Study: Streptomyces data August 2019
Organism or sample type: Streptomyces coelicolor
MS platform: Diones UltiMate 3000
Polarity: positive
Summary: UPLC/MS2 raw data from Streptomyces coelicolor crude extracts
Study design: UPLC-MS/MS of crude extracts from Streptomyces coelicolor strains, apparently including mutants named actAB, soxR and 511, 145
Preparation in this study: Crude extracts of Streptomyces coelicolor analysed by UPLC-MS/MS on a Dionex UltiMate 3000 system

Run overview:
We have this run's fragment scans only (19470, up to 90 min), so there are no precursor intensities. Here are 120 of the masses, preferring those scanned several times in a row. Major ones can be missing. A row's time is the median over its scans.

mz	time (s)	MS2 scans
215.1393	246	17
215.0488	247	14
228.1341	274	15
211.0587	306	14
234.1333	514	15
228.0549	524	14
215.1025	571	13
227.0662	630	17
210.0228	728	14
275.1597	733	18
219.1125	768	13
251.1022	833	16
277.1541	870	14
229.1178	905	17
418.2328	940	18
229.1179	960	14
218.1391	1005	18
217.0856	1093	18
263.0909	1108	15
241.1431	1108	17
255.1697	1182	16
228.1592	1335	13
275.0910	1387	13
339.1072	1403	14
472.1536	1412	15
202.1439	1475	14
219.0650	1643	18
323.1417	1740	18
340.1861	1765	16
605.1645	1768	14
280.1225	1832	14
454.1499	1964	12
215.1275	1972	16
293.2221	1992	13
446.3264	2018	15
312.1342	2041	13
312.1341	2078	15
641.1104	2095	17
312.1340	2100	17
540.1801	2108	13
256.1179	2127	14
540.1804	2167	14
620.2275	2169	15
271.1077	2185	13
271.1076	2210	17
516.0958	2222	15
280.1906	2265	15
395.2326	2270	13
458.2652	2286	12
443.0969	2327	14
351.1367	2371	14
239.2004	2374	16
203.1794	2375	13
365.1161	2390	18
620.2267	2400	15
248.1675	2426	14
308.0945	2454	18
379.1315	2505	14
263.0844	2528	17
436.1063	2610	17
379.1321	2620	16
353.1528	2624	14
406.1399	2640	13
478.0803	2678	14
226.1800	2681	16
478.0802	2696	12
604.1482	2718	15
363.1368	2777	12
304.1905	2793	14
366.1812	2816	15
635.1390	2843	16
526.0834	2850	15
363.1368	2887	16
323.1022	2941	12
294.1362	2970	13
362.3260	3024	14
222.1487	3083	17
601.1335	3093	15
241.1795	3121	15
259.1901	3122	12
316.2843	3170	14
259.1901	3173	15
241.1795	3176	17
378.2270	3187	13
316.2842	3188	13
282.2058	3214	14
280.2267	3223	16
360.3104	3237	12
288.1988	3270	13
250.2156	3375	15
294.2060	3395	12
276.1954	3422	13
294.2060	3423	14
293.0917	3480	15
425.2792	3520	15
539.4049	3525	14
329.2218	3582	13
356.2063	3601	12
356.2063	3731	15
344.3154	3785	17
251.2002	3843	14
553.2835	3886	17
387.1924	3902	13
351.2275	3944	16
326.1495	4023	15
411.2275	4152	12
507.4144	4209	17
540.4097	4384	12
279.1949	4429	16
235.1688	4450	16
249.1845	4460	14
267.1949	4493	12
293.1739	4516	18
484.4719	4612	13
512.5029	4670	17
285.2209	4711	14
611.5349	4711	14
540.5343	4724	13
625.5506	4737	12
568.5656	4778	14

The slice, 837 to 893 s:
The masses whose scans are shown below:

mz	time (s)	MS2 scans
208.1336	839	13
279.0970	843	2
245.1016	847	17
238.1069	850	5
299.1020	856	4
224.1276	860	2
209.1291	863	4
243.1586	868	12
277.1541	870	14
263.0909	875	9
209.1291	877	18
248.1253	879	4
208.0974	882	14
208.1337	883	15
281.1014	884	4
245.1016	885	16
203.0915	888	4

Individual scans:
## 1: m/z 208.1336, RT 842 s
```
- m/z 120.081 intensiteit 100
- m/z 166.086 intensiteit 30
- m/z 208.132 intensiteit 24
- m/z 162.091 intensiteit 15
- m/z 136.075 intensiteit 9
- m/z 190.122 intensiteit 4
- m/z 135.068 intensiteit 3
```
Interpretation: Composition C12H18NO2+; not identified further. (p = 1.00).
Peak formulas, by exact mass:
  208.132: C12H18NO2+ (precursor)
  166.086: C9H12NO2+ loss of C3H6
  162.091: C10H12NO+ loss of C2H6O
  136.075: C8H10NO+ loss of C4H8O
  120.081: C8H10N+ loss of C4H8O2

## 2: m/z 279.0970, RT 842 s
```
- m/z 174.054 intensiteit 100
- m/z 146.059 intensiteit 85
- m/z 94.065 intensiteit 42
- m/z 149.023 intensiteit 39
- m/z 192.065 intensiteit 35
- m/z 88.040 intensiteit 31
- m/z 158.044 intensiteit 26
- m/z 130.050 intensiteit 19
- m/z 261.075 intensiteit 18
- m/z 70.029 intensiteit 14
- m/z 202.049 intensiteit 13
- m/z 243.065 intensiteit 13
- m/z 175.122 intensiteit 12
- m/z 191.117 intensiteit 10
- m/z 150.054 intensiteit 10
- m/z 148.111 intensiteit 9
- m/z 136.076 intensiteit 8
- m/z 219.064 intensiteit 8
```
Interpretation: C13H15N2O5+; most likely C13H14N2O5 as [M+H]+. No structure assigned. (p = 0.99).
Possible structures for C13H14N2O5 [M+H]+ (probability):
  CC(=O)C(=O)NC(CC(=O)c1ccccc1N)C(=O)O (0.12)
  other (0.88)
Peak formulas, by exact mass:
  219.064: C12H11O4+ loss of CH4N2O
  202.049: C11H8NO3+ loss of C2H7NO2
  192.065: C10H10NO3+ loss of C3H5NO2
  191.117: C11H15N2O+ loss of C2O4
  174.054: C10H8NO2+
  158.044: C6H8NO4+
  150.054: C8H8NO2+
  149.023: C8H5O3+
  148.111: C10H14N+
  146.059: C9H8NO+
  136.076: C8H10NO+
  130.050: C5H8NO3+
  94.065: C6H8N+
  88.040: C3H6NO2+
  70.029: C3H4NO+

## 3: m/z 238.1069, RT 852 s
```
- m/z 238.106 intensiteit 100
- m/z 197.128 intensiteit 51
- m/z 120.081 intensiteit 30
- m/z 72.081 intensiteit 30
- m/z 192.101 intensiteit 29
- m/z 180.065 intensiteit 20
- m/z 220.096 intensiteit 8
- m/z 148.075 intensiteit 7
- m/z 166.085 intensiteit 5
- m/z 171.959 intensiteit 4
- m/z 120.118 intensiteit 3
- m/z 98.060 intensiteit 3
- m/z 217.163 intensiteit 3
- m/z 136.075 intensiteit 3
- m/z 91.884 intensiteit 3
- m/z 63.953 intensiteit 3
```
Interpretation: C12H16NO4+; most likely C12H15NO4 as [M+H]+. No structure assigned. (p = 0.76).
Peak formulas, by exact mass:
  238.106: C12H16NO4+ (precursor)
  220.096: C12H14NO3+ loss of H2O
  192.101: C11H14NO2+ loss of CH2O2
  180.065: C9H10NO3+ loss of C3H6O
  166.085: C9H12NO2+ loss of C3H4O2
  148.075: C9H10NO+ loss of C3H6O3
  136.075: C8H10NO+
  120.081: C8H10N+
  98.060: C5H8NO+
  72.081: C4H10N+

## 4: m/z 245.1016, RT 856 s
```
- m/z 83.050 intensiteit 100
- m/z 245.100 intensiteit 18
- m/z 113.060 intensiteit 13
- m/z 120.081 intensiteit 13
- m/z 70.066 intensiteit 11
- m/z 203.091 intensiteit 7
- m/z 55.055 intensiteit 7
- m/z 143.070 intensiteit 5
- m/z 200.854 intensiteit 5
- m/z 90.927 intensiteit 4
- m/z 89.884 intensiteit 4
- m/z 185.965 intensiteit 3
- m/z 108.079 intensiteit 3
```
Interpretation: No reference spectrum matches. No formula scored well. Mass differences fit C5H8O4 to 113.060, C6H10O5 to 83.050. By mass alone: 120.081 C8H10N+, 83.050 C5H7O+, 70.066 C4H8N+, 55.055 C4H7+.

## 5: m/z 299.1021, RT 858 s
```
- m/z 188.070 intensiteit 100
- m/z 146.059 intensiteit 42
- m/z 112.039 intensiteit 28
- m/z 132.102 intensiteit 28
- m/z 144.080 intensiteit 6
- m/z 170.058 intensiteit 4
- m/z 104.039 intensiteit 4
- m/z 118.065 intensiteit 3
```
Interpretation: C16H15N2O4+; most likely C16H14N2O4 as [M+H]+. No structure assigned. (p = 0.99).
Possible structures for C16H14N2O4 [M+H]+ (probability):
  2-(2-furylcarbonylamino)-3-indol-3-ylpropanoic acid, O=C(NC(Cc1c[nH]c2ccccc12)C(=O)O)c1ccco1 (0.11)
  other (0.89)
Peak formulas, by exact mass:
  188.070: C11H10NO2+
  146.059: C9H8NO+
  144.080: C10H10N+
  112.039: C5H6NO2+

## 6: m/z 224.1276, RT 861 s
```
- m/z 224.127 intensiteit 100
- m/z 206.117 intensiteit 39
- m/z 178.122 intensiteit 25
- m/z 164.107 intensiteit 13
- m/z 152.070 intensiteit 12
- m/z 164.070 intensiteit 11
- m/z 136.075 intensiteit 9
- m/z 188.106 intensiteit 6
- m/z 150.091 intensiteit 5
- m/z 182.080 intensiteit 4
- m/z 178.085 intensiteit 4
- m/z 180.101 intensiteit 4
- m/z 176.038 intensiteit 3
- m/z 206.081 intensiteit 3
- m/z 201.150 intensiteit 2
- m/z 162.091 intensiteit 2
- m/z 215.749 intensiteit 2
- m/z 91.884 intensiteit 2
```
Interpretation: Composition C12H18NO3+; not identified further. (p = 1.00).
Peak formulas, by exact mass:
  224.127: C12H18NO3+ (precursor)
  206.117: C12H16NO2+ loss of H2O
  188.106: C12H14NO+ loss of 2 H2O
  182.080: C9H12NO3+ loss of C3H6
  180.101: C10H14NO2+ loss of C2H4O
  178.122: C11H16NO+ loss of CH2O2
  178.085: C10H12NO2+ loss of C2H6O
  164.107: C10H14NO+ loss of C2H4O2
  164.070: C9H10NO2+ loss of C3H8O
  162.091: C10H12NO+ loss of C2H6O2
  152.070: C8H10NO2+ loss of C4H8O
  150.091: C9H12NO+ loss of C3H6O2
  136.075: C8H10NO+ loss of C4H8O2

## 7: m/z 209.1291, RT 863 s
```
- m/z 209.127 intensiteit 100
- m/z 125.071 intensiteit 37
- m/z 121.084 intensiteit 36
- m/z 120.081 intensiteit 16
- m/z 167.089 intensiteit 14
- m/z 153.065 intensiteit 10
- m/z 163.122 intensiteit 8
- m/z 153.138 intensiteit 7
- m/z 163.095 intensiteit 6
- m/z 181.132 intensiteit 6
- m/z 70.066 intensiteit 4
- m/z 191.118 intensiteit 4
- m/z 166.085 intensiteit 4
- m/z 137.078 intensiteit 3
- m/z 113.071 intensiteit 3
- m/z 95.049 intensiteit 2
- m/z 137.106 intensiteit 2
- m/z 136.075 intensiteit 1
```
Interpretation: Ion formula probably C11H17N2O2+. (p = 0.63).
Peak formulas, by exact mass:
  209.127: C11H17N2O2+ (precursor)
  191.118: C11H15N2O+ loss of H2O
  181.132: C10H17N2O+ loss of CO
  166.085: C9H12NO2+ loss of C2H5N
  163.122: C10H15N2+ loss of CH2O2
  153.138: C9H17N2+ loss of C2O2
  153.065: C7H9N2O2+ loss of C4H8
  137.106: C8H13N2+ loss of C3H4O2
  125.071: C6H9N2O+ loss of C5H8O
  120.081: C8H10N+ loss of C3H7NO2
  113.071: C5H9N2O+ loss of C6H8O
  95.049: C6H7O+
  70.066: C4H8N+

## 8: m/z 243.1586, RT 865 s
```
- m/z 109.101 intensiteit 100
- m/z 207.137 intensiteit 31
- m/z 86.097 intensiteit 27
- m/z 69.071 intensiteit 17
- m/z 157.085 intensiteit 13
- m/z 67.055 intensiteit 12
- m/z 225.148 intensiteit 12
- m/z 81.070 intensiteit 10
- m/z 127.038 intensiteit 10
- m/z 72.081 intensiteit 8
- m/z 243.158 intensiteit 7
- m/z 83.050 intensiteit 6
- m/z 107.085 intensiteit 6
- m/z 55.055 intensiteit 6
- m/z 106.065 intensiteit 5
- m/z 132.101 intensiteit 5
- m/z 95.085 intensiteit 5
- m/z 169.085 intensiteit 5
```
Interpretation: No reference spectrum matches. No formula scored well. Mass differences fit H2O to 225.148, 2 H2O to 207.137. By mass alone: 109.101 C8H13+, 107.085 C8H11+, 106.065 C7H8N+, 95.085 C7H11+, 86.097 C5H12N+, 83.050 C5H7O+, 81.070 C6H9+, 72.081 C4H10N+, 69.071 C5H9+, 67.055 C5H7+, 55.055 C4H7+.

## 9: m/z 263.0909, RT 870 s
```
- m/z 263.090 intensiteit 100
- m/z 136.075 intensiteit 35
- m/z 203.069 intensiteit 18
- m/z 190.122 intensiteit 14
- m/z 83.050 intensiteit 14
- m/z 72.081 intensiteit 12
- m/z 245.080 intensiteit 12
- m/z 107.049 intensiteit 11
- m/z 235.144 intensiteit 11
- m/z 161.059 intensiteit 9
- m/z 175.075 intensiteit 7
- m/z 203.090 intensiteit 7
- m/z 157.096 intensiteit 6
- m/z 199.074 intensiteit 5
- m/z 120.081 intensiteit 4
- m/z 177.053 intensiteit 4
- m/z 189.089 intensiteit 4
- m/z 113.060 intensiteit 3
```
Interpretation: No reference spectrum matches. No formula scored well. Mass differences fit H2O to 245.080, C2H4O2 to 203.069, CH2O2 + H2O to 199.074, C2H2O3 to 189.089. By mass alone: 120.081 C8H10N+, 113.060 C6H9O2+, 107.049 C7H7O+, 83.050 C5H7O+, 72.081 C4H10N+.

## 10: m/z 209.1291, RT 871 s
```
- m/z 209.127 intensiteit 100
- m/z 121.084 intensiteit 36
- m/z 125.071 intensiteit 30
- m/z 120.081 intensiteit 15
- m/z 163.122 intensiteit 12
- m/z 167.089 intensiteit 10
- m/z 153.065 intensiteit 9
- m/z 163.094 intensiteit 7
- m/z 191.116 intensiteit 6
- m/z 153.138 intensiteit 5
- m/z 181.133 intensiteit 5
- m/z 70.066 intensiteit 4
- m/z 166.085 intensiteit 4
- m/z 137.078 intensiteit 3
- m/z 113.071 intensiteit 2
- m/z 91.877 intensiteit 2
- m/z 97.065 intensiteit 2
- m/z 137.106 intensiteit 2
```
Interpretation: Ion formula probably C11H17N2O2+. (p = 0.63).
Peak formulas, by exact mass:
  209.127: C11H17N2O2+ (precursor)
  191.116: C11H15N2O+ loss of H2O
  181.133: C10H17N2O+ loss of CO
  166.085: C9H12NO2+ loss of C2H5N
  163.122: C10H15N2+ loss of CH2O2
  153.138: C9H17N2+ loss of C2O2
  153.065: C7H9N2O2+ loss of C4H8
  137.106: C8H13N2+ loss of C3H4O2
  125.071: C6H9N2O+ loss of C5H8O
  120.081: C8H10N+ loss of C3H7NO2
  113.071: C5H9N2O+ loss of C6H8O
  97.065: C6H9O+
  70.066: C4H8N+

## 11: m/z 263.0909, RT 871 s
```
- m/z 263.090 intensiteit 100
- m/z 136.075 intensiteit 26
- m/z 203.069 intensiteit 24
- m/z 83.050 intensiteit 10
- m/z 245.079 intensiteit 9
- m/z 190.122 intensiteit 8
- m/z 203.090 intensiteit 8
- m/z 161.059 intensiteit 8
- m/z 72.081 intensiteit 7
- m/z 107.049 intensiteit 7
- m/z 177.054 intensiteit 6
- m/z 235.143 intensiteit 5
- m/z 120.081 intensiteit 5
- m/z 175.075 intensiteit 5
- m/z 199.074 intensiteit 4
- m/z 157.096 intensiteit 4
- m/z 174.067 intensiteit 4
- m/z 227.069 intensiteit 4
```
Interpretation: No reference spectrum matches. No formula scored well. Mass differences fit H2O to 245.079, 2 H2O to 227.069, C2H4O2 to 203.069, CH2O2 + H2O to 199.074. By mass alone: 120.081 C8H10N+, 83.050 C5H7O+, 72.081 C4H10N+.

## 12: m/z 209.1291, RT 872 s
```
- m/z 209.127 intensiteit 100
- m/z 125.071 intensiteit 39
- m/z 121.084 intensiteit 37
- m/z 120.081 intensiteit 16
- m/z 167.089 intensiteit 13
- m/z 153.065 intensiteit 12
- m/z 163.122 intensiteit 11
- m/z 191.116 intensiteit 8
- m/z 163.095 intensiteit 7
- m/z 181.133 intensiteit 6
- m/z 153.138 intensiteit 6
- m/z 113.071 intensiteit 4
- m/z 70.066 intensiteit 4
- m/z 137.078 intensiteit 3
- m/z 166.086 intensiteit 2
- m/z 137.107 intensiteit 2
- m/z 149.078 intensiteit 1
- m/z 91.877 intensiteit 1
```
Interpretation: Ion formula probably C11H17N2O2+. (p = 0.63).
Peak formulas, by exact mass:
  209.127: C11H17N2O2+ (precursor)
  191.116: C11H15N2O+ loss of H2O
  181.133: C10H17N2O+ loss of CO
  166.086: C9H12NO2+ loss of C2H5N
  163.122: C10H15N2+ loss of CH2O2
  153.138: C9H17N2+ loss of C2O2
  153.065: C7H9N2O2+ loss of C4H8
  137.107: C8H13N2+ loss of C3H4O2
  125.071: C6H9N2O+ loss of C5H8O
  120.081: C8H10N+ loss of C3H7NO2
  113.071: C5H9N2O+ loss of C6H8O
  70.066: C4H8N+

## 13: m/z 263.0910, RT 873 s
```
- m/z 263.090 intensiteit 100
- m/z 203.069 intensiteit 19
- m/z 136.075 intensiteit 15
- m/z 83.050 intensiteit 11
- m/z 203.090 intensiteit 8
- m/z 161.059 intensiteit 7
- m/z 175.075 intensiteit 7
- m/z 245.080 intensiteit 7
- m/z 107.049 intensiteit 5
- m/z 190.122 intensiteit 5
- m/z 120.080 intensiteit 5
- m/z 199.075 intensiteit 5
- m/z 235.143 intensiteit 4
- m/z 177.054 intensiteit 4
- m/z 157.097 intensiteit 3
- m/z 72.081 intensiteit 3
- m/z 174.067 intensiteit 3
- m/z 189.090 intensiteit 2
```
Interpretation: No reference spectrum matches. No formula scored well. Mass differences fit H2O to 245.080, C2H4O2 to 203.069, CH2O2 + H2O to 199.075, C2H2O3 to 189.090. By mass alone: 120.080 C8H10N+, 83.050 C5H7O+, 72.081 C4H10N+.

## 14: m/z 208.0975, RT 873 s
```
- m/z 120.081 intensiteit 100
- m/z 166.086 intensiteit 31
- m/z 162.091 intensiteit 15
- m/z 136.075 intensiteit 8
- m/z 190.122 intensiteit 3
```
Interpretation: Likely N-acetylphenylalanine, CC(=O)NC(Cc1ccccc1)C(=O)O or a close isomer (C11H13NO3, [M+H]+). (p = 0.75). Class: Carboxylic acids and derivatives.
Possible structures for C11H13NO3 [M+H]+ (probability):
  N-acetylphenylalanine, CC(=O)NC(Cc1ccccc1)C(=O)O (0.46)
  other (0.54)
Peak formulas, by exact mass:
  166.086: C9H12NO2+ loss of C2H2O
  162.091: C10H12NO+ loss of CH2O2
  136.075: C8H10NO+ loss of C3H4O2
  120.081: C8H10N+ loss of C3H4O3

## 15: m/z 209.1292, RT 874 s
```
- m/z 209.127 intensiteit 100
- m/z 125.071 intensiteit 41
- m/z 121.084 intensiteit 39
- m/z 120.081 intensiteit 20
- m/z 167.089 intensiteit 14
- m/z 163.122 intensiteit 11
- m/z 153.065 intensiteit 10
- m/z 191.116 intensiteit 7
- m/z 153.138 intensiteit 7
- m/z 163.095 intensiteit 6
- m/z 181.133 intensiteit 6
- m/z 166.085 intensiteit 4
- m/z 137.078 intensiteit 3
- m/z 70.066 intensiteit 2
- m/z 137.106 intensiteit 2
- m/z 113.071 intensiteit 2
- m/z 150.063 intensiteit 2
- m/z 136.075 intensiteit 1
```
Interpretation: Ion formula probably C11H17N2O2+. (p = 0.63).
Peak formulas, by exact mass:
  209.127: C11H17N2O2+ (precursor)
  191.116: C11H15N2O+ loss of H2O
  181.133: C10H17N2O+ loss of CO
  166.085: C9H12NO2+ loss of C2H5N
  163.122: C10H15N2+ loss of CH2O2
  153.138: C9H17N2+ loss of C2O2
  153.065: C7H9N2O2+ loss of C4H8
  137.106: C8H13N2+ loss of C3H4O2
  125.071: C6H9N2O+ loss of C5H8O
  120.081: C8H10N+ loss of C3H7NO2
  113.071: C5H9N2O+ loss of C6H8O
  70.066: C4H8N+

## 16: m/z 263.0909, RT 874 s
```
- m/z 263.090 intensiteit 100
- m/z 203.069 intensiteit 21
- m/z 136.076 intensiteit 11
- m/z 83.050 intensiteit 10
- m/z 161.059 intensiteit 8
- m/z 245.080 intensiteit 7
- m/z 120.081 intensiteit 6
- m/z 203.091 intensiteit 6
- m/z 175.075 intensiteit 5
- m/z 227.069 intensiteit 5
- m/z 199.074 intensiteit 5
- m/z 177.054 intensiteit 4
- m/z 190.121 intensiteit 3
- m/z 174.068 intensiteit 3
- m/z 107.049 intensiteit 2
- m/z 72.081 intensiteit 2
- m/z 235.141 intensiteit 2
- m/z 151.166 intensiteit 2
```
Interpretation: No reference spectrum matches. No formula scored well. Mass differences fit H2O to 245.080, 2 H2O to 227.069, C2H4O2 to 203.069, CH2O2 + H2O to 199.074. By mass alone: 120.081 C8H10N+, 107.049 C7H7O+, 83.050 C5H7O+, 72.081 C4H10N+.

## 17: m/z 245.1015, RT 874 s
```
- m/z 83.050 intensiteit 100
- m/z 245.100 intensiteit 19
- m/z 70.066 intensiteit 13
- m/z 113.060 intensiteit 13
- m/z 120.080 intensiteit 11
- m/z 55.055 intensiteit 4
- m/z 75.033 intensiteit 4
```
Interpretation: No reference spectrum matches. Formula candidates: C12H13N4O2+, score 0.19. Mass differences fit C5H8O4 to 113.060, C6H10O5 to 83.050. By mass alone: 120.080 C8H10N+, 113.060 C6H9O2+, 83.050 C5H7O+, 70.066 C4H8N+.

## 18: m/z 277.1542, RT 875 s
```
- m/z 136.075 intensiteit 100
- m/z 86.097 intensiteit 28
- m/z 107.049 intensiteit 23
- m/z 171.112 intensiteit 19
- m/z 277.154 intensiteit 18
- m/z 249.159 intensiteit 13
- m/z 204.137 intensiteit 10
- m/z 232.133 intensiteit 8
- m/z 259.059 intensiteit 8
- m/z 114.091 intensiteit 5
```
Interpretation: Neutral formula C15H20N2O3 ([M+H]+); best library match Cyclo(Tyr-Leu), SMILES CC(C)CC1NC(=O)C(Cc2ccc(O)cc2)NC1=O. A positional isomer or stereoisomer could give the same spectrum.
Peak formulas, by exact mass:
  277.154: C15H21N2O3+ (precursor)
  249.159: C14H21N2O2+ loss of CO
  232.133: C14H18NO2+ loss of CH3NO
  171.112: C8H15N2O2+
  136.075: C8H10NO+
  107.049: C7H7O+
  86.097: C5H12N+

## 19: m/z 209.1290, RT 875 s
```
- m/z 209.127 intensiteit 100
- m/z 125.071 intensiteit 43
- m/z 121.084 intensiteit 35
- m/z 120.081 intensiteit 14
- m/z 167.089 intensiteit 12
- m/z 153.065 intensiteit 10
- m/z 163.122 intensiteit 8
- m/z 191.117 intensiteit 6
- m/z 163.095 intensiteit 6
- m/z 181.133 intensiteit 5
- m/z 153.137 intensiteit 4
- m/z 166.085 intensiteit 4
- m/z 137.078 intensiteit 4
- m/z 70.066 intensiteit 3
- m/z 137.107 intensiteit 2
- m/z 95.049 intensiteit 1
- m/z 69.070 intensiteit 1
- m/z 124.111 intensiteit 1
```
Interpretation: Ion formula probably C11H17N2O2+. (p = 0.63).
Peak formulas, by exact mass:
  209.127: C11H17N2O2+ (precursor)
  191.117: C11H15N2O+ loss of H2O
  181.133: C10H17N2O+ loss of CO
  166.085: C9H12NO2+ loss of C2H5N
  163.122: C10H15N2+ loss of CH2O2
  153.137: C9H17N2+ loss of C2O2
  153.065: C7H9N2O2+ loss of C4H8
  125.071: C6H9N2O+ loss of C5H8O
  120.081: C8H10N+ loss of C3H7NO2
  70.066: C4H8N+

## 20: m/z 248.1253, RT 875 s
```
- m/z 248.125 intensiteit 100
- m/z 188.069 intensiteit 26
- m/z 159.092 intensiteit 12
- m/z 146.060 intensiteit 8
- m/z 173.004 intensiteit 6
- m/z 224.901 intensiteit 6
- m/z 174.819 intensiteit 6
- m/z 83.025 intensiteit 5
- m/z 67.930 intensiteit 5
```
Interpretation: Composition C12H19NNaO3+; not identified further. Another ion of the same compound would help confirm this.

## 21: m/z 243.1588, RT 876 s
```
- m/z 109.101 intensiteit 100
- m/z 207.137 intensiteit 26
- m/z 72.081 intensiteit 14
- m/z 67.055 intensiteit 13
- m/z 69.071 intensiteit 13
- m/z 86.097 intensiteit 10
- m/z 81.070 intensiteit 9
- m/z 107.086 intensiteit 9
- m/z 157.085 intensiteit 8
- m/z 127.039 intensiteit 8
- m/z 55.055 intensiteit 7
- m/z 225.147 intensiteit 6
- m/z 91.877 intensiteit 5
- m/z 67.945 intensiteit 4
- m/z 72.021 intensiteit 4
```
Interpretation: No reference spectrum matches. No formula scored well. Mass differences fit 2 H2O to 207.137. By mass alone: 127.039 C6H7O3+, 109.101 C8H13+, 107.086 C8H11+, 86.097 C5H12N+, 81.070 C6H9+, 72.081 C4H10N+, 69.071 C5H9+, 67.055 C5H7+, 55.055 C4H7+.

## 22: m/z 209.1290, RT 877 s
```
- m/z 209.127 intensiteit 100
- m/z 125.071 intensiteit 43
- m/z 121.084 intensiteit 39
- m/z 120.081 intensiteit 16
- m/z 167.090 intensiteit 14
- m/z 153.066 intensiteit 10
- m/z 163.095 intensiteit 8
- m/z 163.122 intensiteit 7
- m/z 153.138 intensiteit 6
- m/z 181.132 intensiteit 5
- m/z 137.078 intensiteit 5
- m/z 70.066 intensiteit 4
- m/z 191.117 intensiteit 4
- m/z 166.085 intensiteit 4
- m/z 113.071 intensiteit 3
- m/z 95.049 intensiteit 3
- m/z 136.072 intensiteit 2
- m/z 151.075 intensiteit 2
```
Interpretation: Ion formula probably C11H17N2O2+. (p = 0.63).
Peak formulas, by exact mass:
  209.127: C11H17N2O2+ (precursor)
  191.117: C11H15N2O+ loss of H2O
  181.132: C10H17N2O+ loss of CO
  166.085: C9H12NO2+ loss of C2H5N
  163.122: C10H15N2+ loss of CH2O2
  153.138: C9H17N2+ loss of C2O2
  153.066: C7H9N2O2+ loss of C4H8
  125.071: C6H9N2O+ loss of C5H8O
  120.081: C8H10N+ loss of C3H7NO2
  113.071: C5H9N2O+ loss of C6H8O
  95.049: C6H7O+
  70.066: C4H8N+

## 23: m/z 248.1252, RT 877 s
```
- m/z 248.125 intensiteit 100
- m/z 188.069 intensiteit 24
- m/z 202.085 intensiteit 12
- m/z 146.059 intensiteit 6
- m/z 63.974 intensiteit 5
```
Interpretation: Composition C12H19NNaO3+; not identified further. Another ion of the same compound would help confirm this.

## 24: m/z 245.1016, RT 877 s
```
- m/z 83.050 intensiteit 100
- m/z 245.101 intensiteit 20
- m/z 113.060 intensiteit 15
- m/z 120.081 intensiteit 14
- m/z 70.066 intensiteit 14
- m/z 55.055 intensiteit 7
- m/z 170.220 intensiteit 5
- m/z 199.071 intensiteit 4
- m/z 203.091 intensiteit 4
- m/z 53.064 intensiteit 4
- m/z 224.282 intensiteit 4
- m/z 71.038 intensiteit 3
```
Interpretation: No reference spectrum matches. No formula scored well. Mass differences fit C5H8O4 to 113.060, C6H10O5 to 83.050. By mass alone: 120.081 C8H10N+, 113.060 C6H9O2+, 83.050 C5H7O+, 70.066 C4H8N+, 55.055 C4H7+.

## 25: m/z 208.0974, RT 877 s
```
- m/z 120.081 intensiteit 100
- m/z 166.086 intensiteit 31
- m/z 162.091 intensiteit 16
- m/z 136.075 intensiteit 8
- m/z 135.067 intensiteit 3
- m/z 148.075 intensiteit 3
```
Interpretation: Likely N-acetylphenylalanine, CC(=O)NC(Cc1ccccc1)C(=O)O or a close isomer (C11H13NO3, [M+H]+). (p = 0.75).
Possible structures for C11H13NO3 [M+H]+ (probability):
  N-acetylphenylalanine, CC(=O)NC(Cc1ccccc1)C(=O)O (0.46)
  other (0.54)
Peak formulas, by exact mass:
  166.086: C9H12NO2+ loss of C2H2O
  162.091: C10H12NO+ loss of CH2O2
  136.075: C8H10NO+ loss of C3H4O2
  120.081: C8H10N+ loss of C3H4O3

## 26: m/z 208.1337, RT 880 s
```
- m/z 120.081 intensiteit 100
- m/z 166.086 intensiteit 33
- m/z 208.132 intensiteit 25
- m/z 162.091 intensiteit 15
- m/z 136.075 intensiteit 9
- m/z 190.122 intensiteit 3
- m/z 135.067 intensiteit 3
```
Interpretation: Composition C12H18NO2+; not identified further. (p = 1.00).
Peak formulas, by exact mass:
  208.132: C12H18NO2+ (precursor)
  166.086: C9H12NO2+ loss of C3H6
  162.091: C10H12NO+ loss of C2H6O
  136.075: C8H10NO+ loss of C4H8O
  120.081: C8H10N+ loss of C4H8O2

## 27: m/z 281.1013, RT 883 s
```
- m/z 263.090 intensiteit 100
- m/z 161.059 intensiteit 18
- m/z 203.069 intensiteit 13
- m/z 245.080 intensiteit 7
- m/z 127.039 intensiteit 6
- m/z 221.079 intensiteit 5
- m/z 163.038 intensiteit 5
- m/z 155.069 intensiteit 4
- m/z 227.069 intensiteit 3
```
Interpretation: C14H17O6+; most likely C14H16O6 as [M+H]+. No structure assigned. (p = 0.75).
Peak formulas, by exact mass:
  263.090: C14H15O5+ loss of H2O
  245.080: C14H13O4+ loss of 2 H2O
  221.079: C12H13O4+ loss of C2H4O2
  203.069: C12H11O3+ loss of C2H6O3
  163.038: C9H7O3+
  161.059: C10H9O2+
  127.039: C6H7O3+

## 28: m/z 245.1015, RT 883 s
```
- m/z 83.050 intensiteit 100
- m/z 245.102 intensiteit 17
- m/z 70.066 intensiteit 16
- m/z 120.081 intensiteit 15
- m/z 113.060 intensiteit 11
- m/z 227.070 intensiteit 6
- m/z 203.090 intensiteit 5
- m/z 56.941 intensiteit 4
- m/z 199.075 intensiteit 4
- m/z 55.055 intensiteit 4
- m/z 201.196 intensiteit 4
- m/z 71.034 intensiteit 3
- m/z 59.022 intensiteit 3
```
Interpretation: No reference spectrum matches. No formula scored well. Mass differences fit C5H8O4 to 113.060, C6H10O5 to 83.050. By mass alone: 120.081 C8H10N+, 113.060 C6H9O2+, 83.050 C5H7O+, 70.066 C4H8N+.

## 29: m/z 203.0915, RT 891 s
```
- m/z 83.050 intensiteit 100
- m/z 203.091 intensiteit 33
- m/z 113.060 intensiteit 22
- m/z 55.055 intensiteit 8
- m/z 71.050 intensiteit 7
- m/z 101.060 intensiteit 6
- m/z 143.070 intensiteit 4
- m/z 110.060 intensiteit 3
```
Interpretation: C9H15O5+; most likely C9H14O5 as [M+H]+. No structure assigned. (p = 0.74). Class: Carboxylic acids and derivatives.
Possible structures (probability):
  CC(=O)OCC12COC(C)(OC1)OC2 as [M+H]+ (0.06)
  [3-(acetyloxymethyl)oxetan-3-yl]methyl acetate, CC(=O)OCC1(COC(C)=O)COC1 as [M+H]+ (0.06)
  CC(=O)OCC(CO)(CO)COC(C)=O as [M+H-H2O]+ (0.06)
  other (0.82)
Peak formulas, by exact mass:
  203.091: C9H15O5+ (precursor)
  143.070: C7H11O3+ loss of C2H4O2
  113.060: C6H9O2+ loss of C3H6O3
  101.060: C5H9O2+
  83.050: C5H7O+
  71.050: C4H7O+
  55.055: C4H7+

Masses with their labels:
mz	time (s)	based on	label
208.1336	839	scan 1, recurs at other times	C12H18NO2+ (perhaps background, or a peak's tail)
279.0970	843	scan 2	probably C13H14N2O5 [M+H]+
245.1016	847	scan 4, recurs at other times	unknown (perhaps background, or a peak's tail)
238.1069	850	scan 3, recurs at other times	probably C12H15NO4 [M+H]+ (perhaps background, or a peak's tail)
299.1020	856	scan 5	probably C16H14N2O4 [M+H]+
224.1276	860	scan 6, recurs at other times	C12H18NO3+ (perhaps background, or a peak's tail)
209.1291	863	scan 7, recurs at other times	tentatively C11H17N2O2+ (perhaps background, or a peak's tail)
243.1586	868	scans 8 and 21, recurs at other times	unknown (perhaps background, or a peak's tail)
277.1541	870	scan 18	putatively Cyclo(Tyr-Leu) or an isomer, C15H20N2O3 [M+H]+
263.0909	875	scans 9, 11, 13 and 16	unknown
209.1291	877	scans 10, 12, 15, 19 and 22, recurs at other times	tentatively C11H17N2O2+ (perhaps background, or a peak's tail)
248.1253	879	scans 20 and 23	probably C12H19NNaO3+
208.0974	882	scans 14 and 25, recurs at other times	likely N-acetylphenylalanine or an isomer, C11H13NO3 [M+H]+ (perhaps background, or a peak's tail)
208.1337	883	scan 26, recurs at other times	C12H18NO2+ (perhaps background, or a peak's tail)
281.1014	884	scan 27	probably C14H16O6 [M+H]+
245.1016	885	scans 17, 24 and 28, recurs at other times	unknown (perhaps background, or a peak's tail)
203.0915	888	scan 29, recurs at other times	probably C9H14O5 [M+H]+ (perhaps background, or a peak's tail)